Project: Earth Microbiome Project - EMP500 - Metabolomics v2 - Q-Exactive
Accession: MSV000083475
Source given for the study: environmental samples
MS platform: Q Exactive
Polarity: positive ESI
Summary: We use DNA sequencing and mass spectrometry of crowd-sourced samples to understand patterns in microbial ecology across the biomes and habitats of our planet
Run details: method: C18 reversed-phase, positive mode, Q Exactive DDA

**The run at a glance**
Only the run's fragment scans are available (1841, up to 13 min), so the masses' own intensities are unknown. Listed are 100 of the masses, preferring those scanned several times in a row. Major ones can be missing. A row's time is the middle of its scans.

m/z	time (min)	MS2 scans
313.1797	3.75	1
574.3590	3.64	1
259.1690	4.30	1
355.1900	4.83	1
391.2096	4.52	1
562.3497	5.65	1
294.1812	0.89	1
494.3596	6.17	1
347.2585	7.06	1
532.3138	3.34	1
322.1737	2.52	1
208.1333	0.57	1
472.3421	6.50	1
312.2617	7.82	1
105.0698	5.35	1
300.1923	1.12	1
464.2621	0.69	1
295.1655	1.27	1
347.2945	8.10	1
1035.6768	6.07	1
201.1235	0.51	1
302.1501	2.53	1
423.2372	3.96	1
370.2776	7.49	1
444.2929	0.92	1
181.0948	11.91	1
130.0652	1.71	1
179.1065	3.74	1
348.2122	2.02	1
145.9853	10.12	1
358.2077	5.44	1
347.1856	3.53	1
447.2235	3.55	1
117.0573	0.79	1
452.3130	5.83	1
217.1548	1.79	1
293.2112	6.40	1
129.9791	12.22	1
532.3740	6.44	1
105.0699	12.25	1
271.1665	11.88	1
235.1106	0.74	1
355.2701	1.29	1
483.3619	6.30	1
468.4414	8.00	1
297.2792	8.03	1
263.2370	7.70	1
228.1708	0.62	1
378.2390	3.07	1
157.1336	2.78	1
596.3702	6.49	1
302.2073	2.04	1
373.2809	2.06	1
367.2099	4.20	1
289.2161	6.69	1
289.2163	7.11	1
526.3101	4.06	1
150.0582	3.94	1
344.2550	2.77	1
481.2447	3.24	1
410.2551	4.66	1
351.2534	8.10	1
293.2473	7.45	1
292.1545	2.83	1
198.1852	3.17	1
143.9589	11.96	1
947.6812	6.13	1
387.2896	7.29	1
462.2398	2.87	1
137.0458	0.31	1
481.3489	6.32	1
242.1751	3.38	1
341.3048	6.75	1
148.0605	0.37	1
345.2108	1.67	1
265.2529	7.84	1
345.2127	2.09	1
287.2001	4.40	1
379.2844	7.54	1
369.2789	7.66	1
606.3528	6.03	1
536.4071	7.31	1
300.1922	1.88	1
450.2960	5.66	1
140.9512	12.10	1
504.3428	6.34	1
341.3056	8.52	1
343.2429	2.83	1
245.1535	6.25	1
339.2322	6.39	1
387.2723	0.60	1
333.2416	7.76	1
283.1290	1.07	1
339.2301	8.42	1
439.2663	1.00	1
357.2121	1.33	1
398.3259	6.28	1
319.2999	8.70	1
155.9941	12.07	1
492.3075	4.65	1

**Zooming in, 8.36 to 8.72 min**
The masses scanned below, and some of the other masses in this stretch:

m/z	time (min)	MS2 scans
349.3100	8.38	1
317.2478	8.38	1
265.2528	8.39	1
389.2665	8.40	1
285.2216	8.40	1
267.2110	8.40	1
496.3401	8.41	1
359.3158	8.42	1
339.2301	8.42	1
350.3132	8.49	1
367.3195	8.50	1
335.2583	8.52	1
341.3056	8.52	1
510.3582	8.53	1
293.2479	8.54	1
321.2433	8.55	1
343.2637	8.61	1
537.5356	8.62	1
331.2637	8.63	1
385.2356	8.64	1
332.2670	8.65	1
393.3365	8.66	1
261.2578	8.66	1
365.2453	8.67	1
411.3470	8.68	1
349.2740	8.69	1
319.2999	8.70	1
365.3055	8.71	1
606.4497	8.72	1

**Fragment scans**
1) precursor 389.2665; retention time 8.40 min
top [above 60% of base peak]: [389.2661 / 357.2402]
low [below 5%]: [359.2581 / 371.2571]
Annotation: Ion formula probably C22H38NaO4+. (p = 0.79).
Assigned peaks: 389.2661 C22H38NaO4+ precursor; 371.2571 C22H36NaO3+; 357.2402 C21H34NaO3+

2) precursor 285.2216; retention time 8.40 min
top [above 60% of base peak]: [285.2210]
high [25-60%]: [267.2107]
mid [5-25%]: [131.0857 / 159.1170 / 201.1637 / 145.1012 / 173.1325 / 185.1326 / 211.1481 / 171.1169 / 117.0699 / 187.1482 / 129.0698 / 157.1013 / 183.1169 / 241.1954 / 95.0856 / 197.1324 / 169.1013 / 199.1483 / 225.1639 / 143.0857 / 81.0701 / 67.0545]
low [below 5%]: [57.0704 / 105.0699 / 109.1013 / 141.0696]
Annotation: Ion formula C20H29O+; adduct and structure open. (p = 1.00).
Assigned peaks: 285.2210 C20H29O+ precursor; 267.2107 C20H27+; 241.1954 C18H25+; 225.1639 C17H21+; 211.1481 C16H19+; 201.1637 C15H21+; 199.1483 C15H19+; 197.1324 C15H17+; 187.1482 C14H19+; 185.1326 C14H17+; 183.1169 C14H15+; 173.1325 C13H17+; 171.1169 C13H15+; 169.1013 C13H13+; 159.1170 C12H15+; 157.1013 C12H13+; 145.1012 C11H13+; 143.0857 C11H11+; 141.0696 C11H9+; 131.0857 C10H11+; 129.0698 C10H9+; 117.0699 C9H9+; 109.1013 C8H13+; 105.0699 C8H9+; 95.0856 C7H11+; 81.0701 C6H9+; 67.0545 C5H7+; 57.0704 C4H9+

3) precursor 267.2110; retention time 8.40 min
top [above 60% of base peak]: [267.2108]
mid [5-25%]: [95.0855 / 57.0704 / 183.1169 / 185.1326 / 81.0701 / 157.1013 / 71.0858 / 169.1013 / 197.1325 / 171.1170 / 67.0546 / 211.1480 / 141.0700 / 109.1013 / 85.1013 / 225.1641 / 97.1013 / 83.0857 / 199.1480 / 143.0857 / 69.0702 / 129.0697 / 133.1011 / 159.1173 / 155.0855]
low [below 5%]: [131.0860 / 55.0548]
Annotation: Ion formula C20H27+; adduct and structure open. (p = 1.00).
Assigned peaks: 267.2108 C20H27+ precursor; 225.1641 C17H21+; 211.1480 C16H19+; 199.1480 C15H19+; 197.1325 C15H17+; 185.1326 C14H17+; 183.1169 C14H15+; 171.1170 C13H15+; 169.1013 C13H13+; 159.1173 C12H15+; 157.1013 C12H13+; 155.0855 C12H11+; 143.0857 C11H11+; 141.0700 C11H9+; 133.1011 C10H13+; 131.0860 C10H11+; 129.0697 C10H9+; 109.1013 C8H13+; 97.1013 C7H13+; 95.0855 C7H11+; 85.1013 C6H13+; 83.0857 C6H11+; 81.0701 C6H9+; 71.0858 C5H11+; 69.0702 C5H9+; 67.0546 C5H7+; 57.0704 C4H9+; 55.0548 C4H7+

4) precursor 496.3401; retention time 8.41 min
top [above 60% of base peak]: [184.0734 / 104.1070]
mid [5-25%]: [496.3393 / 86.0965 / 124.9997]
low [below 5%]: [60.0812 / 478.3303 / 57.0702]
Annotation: Level 3: LPC 16:0 | C24H50NO7P | [M+H]+.
Assigned peaks: 496.3393 C24H51NO7P+ precursor; 478.3303 C24H49NO6P+; 184.0734 C5H15NO4P+; 124.9997 C2H6O4P+; 104.1070 C5H14NO+; 86.0965 C5H12N+; 60.0812 C3H10N+

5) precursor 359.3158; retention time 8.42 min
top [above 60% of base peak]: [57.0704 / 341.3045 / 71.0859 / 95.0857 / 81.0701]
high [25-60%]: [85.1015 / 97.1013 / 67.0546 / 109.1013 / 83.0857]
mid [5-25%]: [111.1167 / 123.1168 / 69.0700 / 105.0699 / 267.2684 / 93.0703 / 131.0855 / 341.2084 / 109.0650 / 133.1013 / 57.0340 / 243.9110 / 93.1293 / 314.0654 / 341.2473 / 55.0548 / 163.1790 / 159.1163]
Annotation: C21H42O4, [M+H]+: MG 18:0 or an isomer (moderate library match).
Assigned peaks: 341.3045 C21H41O3+; 123.1168 C9H15+; 111.1167 C8H15+; 109.1013 C8H13+; 97.1013 C7H13+; 95.0857 C7H11+; 93.0703 C7H9+; 85.1015 C6H13+; 83.0857 C6H11+; 81.0701 C6H9+; 71.0859 C5H11+; 69.0700 C5H9+; 67.0546 C5H7+; 57.0704 C4H9+; 57.0340 C3H5O+; 55.0548 C4H7+

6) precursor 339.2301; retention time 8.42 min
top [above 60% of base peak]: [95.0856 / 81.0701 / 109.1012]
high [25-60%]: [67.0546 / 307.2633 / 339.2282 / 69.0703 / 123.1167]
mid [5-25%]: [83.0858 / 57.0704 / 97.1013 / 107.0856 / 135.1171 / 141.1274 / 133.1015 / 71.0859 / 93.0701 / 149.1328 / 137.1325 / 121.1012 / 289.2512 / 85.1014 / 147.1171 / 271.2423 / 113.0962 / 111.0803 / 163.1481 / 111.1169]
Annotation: Small ions: 163.1481 C12H19+, 149.1328 C11H17+, 147.1171 C11H15+, 141.1274 C9H17O+, 137.1325 C10H17+, 135.1171 C10H15+, 133.1015 C10H13+, 123.1167 C9H15+, 121.1012 C9H13+, 113.0962 C7H13O+, 111.1169 C8H15+, 111.0803 C7H11O+, 109.1012 C8H13+, 107.0856 C8H11+, 97.1013 C7H13+, 95.0856 C7H11+, 93.0701 C7H9+, 85.1014 C6H13+, 83.0858 C6H11+, 81.0701 C6H9+, 71.0859 C5H11+, 69.0703 C5H9+, 67.0546 C5H7+, 57.0704 C4H9+.

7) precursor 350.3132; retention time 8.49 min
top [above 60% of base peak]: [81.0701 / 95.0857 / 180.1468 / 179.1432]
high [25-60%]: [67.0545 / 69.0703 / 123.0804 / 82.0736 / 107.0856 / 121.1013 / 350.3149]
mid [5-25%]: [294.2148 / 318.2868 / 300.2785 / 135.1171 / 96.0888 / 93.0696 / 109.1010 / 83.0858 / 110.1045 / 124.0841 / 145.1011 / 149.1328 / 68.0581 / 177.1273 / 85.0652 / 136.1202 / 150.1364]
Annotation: Tentatively the lipid FA 22:3 methyl ester (C23H40O2, [M+H]+). The selected precursor is its M+1 isotope peak. (p = 0.54)

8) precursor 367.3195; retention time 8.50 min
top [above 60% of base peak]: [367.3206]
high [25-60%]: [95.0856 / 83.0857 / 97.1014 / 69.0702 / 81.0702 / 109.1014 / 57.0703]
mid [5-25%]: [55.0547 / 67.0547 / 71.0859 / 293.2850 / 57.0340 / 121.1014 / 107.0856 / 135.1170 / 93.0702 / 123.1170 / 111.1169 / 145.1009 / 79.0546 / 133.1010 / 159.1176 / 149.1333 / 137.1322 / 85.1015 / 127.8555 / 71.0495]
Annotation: Lipid MG 20:1 (C23H44O4, [M+H-H2O]+); chains and positions are not fixed. (p = 0.93).
Assigned peaks: 367.3206 C23H43O3+ precursor; 293.2850 C20H37O+; 159.1176 C12H15+; 149.1333 C11H17+; 145.1009 C11H13+; 137.1322 C10H17+; 135.1170 C10H15+; 133.1010 C10H13+; 123.1170 C9H15+; 121.1014 C9H13+; 111.1169 C8H15+; 109.1014 C8H13+; 107.0856 C8H11+; 97.1014 C7H13+; 95.0856 C7H11+; 93.0702 C7H9+; 85.1015 C6H13+; 83.0857 C6H11+; 81.0702 C6H9+; 79.0546 C6H7+; 71.0859 C5H11+; 71.0495 C4H7O+; 69.0702 C5H9+; 67.0547 C5H7+; 57.0703 C4H9+; 57.0340 C3H5O+; 55.0547 C4H7+

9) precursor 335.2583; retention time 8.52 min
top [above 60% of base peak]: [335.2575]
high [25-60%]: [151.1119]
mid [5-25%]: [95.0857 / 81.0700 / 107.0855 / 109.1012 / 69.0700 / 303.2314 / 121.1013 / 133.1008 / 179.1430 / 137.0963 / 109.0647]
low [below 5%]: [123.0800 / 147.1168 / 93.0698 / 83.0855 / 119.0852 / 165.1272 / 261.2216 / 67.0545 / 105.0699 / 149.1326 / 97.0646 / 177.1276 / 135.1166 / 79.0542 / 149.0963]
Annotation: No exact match. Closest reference: FA 18:4 ([M+H]+ 277.2162), shifted by +58.0419 (+C3H6O). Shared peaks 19, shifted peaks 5. So [M+H]+ of C21H34O3. The formula is firmer than the structure.
Assigned peaks: 335.2575 C21H35O3+ precursor; 179.1430 C12H19O+; 177.1276 C12H17O+; 165.1272 C11H17O+; 151.1119 C10H15O+; 149.1326 C11H17+; 149.0963 C10H13O+; 147.1168 C11H15+; 137.0963 C9H13O+; 135.1166 C10H15+; 133.1008 C10H13+; 123.0800 C8H11O+; 121.1013 C9H13+; 119.0852 C9H11+; 109.1012 C8H13+; 109.0647 C7H9O+; 107.0855 C8H11+; 105.0699 C8H9+; 97.0646 C6H9O+; 95.0857 C7H11+; 93.0698 C7H9+; 83.0855 C6H11+; 81.0700 C6H9+; 79.0542 C6H7+; 69.0700 C5H9+; 67.0545 C5H7+

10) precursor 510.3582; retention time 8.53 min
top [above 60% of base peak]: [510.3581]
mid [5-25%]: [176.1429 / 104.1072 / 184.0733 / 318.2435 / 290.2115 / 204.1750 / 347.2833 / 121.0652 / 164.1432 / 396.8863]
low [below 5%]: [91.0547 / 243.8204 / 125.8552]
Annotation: lysophosphatidylcholine; LPC 17:0; C25H52NO7P; [M+H]+.
Assigned peaks: 510.3581 C25H53NO7P+ precursor; 347.2833 C22H37NO2+•; 204.1750 C14H22N+; 184.0733 C5H15NO4P+; 176.1429 C12H18N+; 164.1432 C11H18N+; 121.0652 C8H9O+; 104.1072 C5H14NO+; 91.0547 C7H7+

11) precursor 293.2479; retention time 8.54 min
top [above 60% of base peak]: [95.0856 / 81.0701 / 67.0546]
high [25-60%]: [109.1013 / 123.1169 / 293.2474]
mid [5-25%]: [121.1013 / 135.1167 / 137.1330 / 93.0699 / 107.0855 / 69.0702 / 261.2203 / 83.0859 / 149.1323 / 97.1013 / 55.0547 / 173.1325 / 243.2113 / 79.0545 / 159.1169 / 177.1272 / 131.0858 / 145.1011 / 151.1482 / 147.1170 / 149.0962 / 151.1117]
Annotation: Tentatively the lipid FA 18:3 methyl ester (C19H32O2, [M+H]+). (p = 0.59).
Assigned peaks: 293.2474 C19H33O2+ precursor; 261.2203 C18H29O+; 243.2113 C18H27+; 177.1272 C12H17O+; 159.1169 C12H15+; 151.1482 C11H19+; 151.1117 C10H15O+; 149.1323 C11H17+; 149.0962 C10H13O+; 147.1170 C11H15+; 145.1011 C11H13+; 137.1330 C10H17+; 135.1167 C10H15+; 131.0858 C10H11+; 123.1169 C9H15+; 121.1013 C9H13+; 109.1013 C8H13+; 107.0855 C8H11+; 97.1013 C7H13+; 95.0856 C7H11+; 93.0699 C7H9+; 83.0859 C6H11+; 81.0701 C6H9+; 79.0545 C6H7+; 69.0702 C5H9+; 67.0546 C5H7+; 55.0547 C4H7+

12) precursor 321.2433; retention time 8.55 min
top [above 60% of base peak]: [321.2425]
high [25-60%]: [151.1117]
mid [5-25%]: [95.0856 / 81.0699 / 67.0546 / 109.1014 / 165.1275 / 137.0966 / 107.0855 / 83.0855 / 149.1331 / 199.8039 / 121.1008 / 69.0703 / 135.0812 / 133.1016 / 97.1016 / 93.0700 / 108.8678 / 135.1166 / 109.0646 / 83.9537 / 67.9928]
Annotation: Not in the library, but it fragments like FA 20:3 offset by +13.9793 = +O -H2. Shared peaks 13, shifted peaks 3. Likely C20H32O3, observed as [M+H]+. Treat the relationship as a lead only.
Assigned peaks: 321.2425 C20H33O3+ precursor; 165.1275 C11H17O+; 151.1117 C10H15O+; 149.1331 C11H17+; 137.0966 C9H13O+; 135.1166 C10H15+; 135.0812 C9H11O+; 133.1016 C10H13+; 121.1008 C9H13+; 109.1014 C8H13+; 109.0646 C7H9O+; 107.0855 C8H11+; 97.1016 C7H13+; 95.0856 C7H11+; 93.0700 C7H9+; 83.0855 C6H11+; 81.0699 C6H9+; 69.0703 C5H9+; 67.0546 C5H7+

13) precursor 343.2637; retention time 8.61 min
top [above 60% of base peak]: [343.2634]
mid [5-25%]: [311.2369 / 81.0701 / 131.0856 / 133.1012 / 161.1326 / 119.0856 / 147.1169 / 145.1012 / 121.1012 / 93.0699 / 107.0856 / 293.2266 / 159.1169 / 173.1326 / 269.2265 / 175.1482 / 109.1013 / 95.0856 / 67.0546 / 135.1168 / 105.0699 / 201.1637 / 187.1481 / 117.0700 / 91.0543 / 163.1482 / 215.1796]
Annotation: Ion formula C23H35O2+; adduct and structure open. (p = 1.00).
Assigned peaks: 343.2634 C23H35O2+ precursor; 311.2369 C22H31O+; 293.2266 C22H29+; 269.2265 C20H29+; 215.1796 C16H23+; 201.1637 C15H21+; 187.1481 C14H19+; 175.1482 C13H19+; 173.1326 C13H17+; 163.1482 C12H19+; 161.1326 C12H17+; 159.1169 C12H15+; 147.1169 C11H15+; 145.1012 C11H13+; 135.1168 C10H15+; 133.1012 C10H13+; 131.0856 C10H11+; 121.1012 C9H13+; 119.0856 C9H11+; 117.0700 C9H9+; 109.1013 C8H13+; 107.0856 C8H11+; 105.0699 C8H9+; 95.0856 C7H11+; 93.0699 C7H9+; 91.0543 C7H7+; 81.0701 C6H9+; 67.0546 C5H7+

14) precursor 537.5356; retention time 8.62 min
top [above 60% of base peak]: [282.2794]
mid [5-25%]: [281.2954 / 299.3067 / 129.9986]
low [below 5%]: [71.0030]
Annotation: [M+H]+ of C34H68N2O2; probably N-[2-(hexadecanoylamino)ethyl]hexadecanamide, CCCCCCCCCCCCCCCC(=O)NCCNC(=O)CCCCCCCCCCCCCCC or a near isomer. (p = 0.73).
Assigned peaks: 299.3067 C18H39N2O+; 282.2794 C18H36NO+; 281.2954 C18H37N2+

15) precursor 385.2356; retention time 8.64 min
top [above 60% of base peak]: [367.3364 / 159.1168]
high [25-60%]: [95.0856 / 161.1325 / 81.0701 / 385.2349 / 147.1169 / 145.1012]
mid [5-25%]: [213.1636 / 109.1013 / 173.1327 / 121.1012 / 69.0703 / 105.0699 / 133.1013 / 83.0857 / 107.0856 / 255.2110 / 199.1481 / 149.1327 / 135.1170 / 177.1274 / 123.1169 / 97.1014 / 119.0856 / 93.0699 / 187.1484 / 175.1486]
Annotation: Ion formula probably C22H34NaO4+. (p = 0.74).
Assigned peaks: 385.2349 C22H34NaO4+ precursor; 255.2110 C19H27+; 213.1636 C16H21+; 199.1481 C15H19+; 187.1484 C14H19+; 177.1274 C12H17O+; 175.1486 C13H19+; 173.1327 C13H17+; 161.1325 C12H17+; 159.1168 C12H15+; 149.1327 C11H17+; 147.1169 C11H15+; 145.1012 C11H13+; 135.1170 C10H15+; 133.1013 C10H13+; 123.1169 C9H15+; 121.1012 C9H13+; 119.0856 C9H11+; 109.1013 C8H13+; 107.0856 C8H11+; 105.0699 C8H9+; 97.1014 C7H13+; 95.0856 C7H11+; 93.0699 C7H9+; 83.0857 C6H11+; 81.0701 C6H9+; 69.0703 C5H9+

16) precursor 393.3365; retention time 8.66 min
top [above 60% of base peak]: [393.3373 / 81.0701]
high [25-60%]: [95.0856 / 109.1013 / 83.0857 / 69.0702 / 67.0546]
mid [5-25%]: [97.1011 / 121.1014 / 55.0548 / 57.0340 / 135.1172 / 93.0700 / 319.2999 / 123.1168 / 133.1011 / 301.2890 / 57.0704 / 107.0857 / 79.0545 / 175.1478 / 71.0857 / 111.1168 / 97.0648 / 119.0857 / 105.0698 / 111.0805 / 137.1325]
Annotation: Ion formula C25H45O3+; adduct and structure open. (p = 1.00). Likely class: Glycerolipids.
Assigned peaks: 393.3373 C25H45O3+ precursor; 319.2999 C22H39O+; 301.2890 C22H37+; 175.1478 C13H19+; 137.1325 C10H17+; 135.1172 C10H15+; 133.1011 C10H13+; 123.1168 C9H15+; 121.1014 C9H13+; 119.0857 C9H11+; 111.1168 C8H15+; 111.0805 C7H11O+; 109.1013 C8H13+; 107.0857 C8H11+; 105.0698 C8H9+; 97.1011 C7H13+; 97.0648 C6H9O+; 95.0856 C7H11+; 93.0700 C7H9+; 83.0857 C6H11+; 81.0701 C6H9+; 79.0545 C6H7+; 71.0857 C5H11+; 69.0702 C5H9+; 67.0546 C5H7+; 57.0704 C4H9+; 57.0340 C3H5O+; 55.0548 C4H7+

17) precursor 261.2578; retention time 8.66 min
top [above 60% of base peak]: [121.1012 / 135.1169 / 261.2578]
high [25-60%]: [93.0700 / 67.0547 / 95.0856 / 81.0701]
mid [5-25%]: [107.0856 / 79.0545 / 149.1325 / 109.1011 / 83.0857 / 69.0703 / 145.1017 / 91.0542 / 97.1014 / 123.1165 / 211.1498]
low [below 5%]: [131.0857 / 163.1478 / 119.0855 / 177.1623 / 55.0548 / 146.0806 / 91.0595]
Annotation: Ion formula C19H33+; adduct and structure open. (p = 1.00).
Assigned peaks: 261.2578 C19H33+ precursor; 163.1478 C12H19+; 149.1325 C11H17+; 135.1169 C10H15+; 123.1165 C9H15+; 121.1012 C9H13+; 109.1011 C8H13+; 107.0856 C8H11+; 97.1014 C7H13+; 95.0856 C7H11+; 93.0700 C7H9+; 91.0542 C7H7+; 83.0857 C6H11+; 81.0701 C6H9+; 79.0545 C6H7+; 69.0703 C5H9+; 67.0547 C5H7+

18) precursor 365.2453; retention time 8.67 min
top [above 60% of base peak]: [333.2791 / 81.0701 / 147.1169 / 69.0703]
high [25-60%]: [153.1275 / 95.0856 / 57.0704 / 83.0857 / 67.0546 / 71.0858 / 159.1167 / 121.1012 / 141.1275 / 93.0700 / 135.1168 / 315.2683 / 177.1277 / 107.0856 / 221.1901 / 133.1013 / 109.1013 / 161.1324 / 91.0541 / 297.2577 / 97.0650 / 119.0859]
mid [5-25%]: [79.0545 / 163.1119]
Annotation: Ion formula C23H34NaO2+; adduct and structure open. Another ion of the same compound would help confirm this. (p = 0.92).
Assigned peaks: 297.2577 C22H33+; 221.1901 C15H25O+; 177.1277 C12H17O+; 163.1119 C11H15O+; 161.1324 C12H17+; 159.1167 C12H15+; 153.1275 C10H17O+; 147.1169 C11H15+; 141.1275 C9H17O+; 135.1168 C10H15+; 133.1013 C10H13+; 121.1012 C9H13+; 119.0859 C9H11+; 109.1013 C8H13+; 107.0856 C8H11+; 97.0650 C6H9O+; 95.0856 C7H11+; 93.0700 C7H9+; 91.0541 C7H7+; 83.0857 C6H11+; 81.0701 C6H9+; 79.0545 C6H7+; 71.0858 C5H11+; 69.0703 C5H9+; 67.0546 C5H7+; 57.0704 C4H9+

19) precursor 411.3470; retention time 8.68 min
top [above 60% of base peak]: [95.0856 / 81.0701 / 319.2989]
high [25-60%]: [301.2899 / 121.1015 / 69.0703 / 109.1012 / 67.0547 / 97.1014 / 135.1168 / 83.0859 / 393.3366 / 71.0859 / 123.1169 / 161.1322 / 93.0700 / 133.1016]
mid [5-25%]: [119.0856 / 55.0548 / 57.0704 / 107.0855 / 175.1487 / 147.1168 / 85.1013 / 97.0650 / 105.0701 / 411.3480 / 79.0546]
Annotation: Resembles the [M+H]+ spectrum of MG 18:1 (m/z 357.2999); the precursor differs by +C4H6. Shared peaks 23, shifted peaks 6. Likely C25H46O4, observed as [M+H]+. The link is tentative.
Assigned peaks: 411.3480 C25H47O4+ precursor; 393.3366 C25H45O3+; 319.2989 C22H39O+; 301.2899 C22H37+; 175.1487 C13H19+; 161.1322 C12H17+; 147.1168 C11H15+; 135.1168 C10H15+; 133.1016 C10H13+; 123.1169 C9H15+; 121.1015 C9H13+; 109.1012 C8H13+; 107.0855 C8H11+; 97.1014 C7H13+; 97.0650 C6H9O+; 95.0856 C7H11+; 93.0700 C7H9+; 85.1013 C6H13+; 83.0859 C6H11+; 81.0701 C6H9+; 79.0546 C6H7+; 71.0859 C5H11+; 69.0703 C5H9+; 67.0547 C5H7+; 57.0704 C4H9+; 55.0548 C4H7+

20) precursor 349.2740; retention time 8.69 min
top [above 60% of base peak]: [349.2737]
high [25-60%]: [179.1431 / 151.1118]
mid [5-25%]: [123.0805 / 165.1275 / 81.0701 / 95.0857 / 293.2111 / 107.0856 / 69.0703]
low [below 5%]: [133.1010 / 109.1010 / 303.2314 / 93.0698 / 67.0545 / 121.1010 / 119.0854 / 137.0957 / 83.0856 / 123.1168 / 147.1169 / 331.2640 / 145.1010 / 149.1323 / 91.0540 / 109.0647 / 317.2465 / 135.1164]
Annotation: Tentatively 12,15-Epoxy-13,14-dimethyleicosa-10,12,14-trienoic acid, CCCCCc1oc(C=CCCCCCCCCC(=O)O)c(C)c1C or a related isomer (C22H36O3, [M+H]+). (p = 0.51).
Assigned peaks: 349.2737 C22H37O3+ precursor; 331.2640 C22H35O2+; 317.2465 C21H33O2+; 303.2314 C20H31O2+; 293.2111 C18H29O3+; 179.1431 C12H19O+; 165.1275 C11H17O+; 151.1118 C10H15O+; 149.1323 C11H17+; 147.1169 C11H15+; 145.1010 C11H13+; 137.0957 C9H13O+; 135.1164 C10H15+; 133.1010 C10H13+; 123.1168 C9H15+; 123.0805 C8H11O+; 121.1010 C9H13+; 119.0854 C9H11+; 109.1010 C8H13+; 109.0647 C7H9O+; 107.0856 C8H11+; 95.0857 C7H11+; 93.0698 C7H9+; 91.0540 C7H7+; 83.0856 C6H11+; 81.0701 C6H9+; 69.0703 C5H9+; 67.0545 C5H7+

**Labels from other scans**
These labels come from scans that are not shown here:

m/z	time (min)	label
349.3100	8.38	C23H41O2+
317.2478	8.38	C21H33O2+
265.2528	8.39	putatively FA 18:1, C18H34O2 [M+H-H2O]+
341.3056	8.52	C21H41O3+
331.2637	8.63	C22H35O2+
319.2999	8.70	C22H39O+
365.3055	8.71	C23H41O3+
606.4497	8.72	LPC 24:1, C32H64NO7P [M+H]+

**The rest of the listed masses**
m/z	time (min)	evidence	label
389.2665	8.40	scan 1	tentatively C22H38NaO4+
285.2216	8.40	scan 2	C20H29O+
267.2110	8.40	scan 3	C20H27+
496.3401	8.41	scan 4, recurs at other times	LPC 16:0, C24H50NO7P [M+H]+ (perhaps background, or a peak's tail)
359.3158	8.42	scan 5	tentatively MG 18:0 or an isomer, C21H42O4 [M+H]+
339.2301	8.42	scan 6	unlabelled
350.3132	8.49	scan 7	perhaps an isotope peak of C23H41O2+
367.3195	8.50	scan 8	MG 20:1, C23H44O4 [M+H-H2O]+
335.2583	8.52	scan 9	probably C21H34O3 [M+H]+
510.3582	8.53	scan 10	LPC 17:0, C25H52NO7P [M+H]+
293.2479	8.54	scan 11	tentatively FA 18:3 methyl ester, C19H32O2 [M+H]+
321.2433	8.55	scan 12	probably C20H32O3 [M+H]+
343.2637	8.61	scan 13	C23H35O2+
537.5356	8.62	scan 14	likely N-[2-(hexadecanoylamino)ethyl]hexadecanamide or an isomer, C34H68N2O2 [M+H]+, usually a lab contaminant
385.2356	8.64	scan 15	tentatively C22H34NaO4+
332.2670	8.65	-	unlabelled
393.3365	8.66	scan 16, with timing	probably [M+H-H2O]+ of the molecule that gives 411.3470 (C25H46O4)
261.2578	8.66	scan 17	C19H33+
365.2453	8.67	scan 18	probably C23H34NaO2+
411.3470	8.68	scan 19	probably C25H46O4 [M+H]+
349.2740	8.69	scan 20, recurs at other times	tentatively 12,15-Epoxy-13,14-dimethyleicosa-10,12,14-trienoic acid or an isomer, C22H36O3 [M+H]+ (perhaps background, or a peak's tail)

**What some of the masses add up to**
- At 8.68 min, 2 masses probably come from one molecule, C25H46O4: 411.3470 [M+H]+ and 393.3365 [M+H-H2O]+.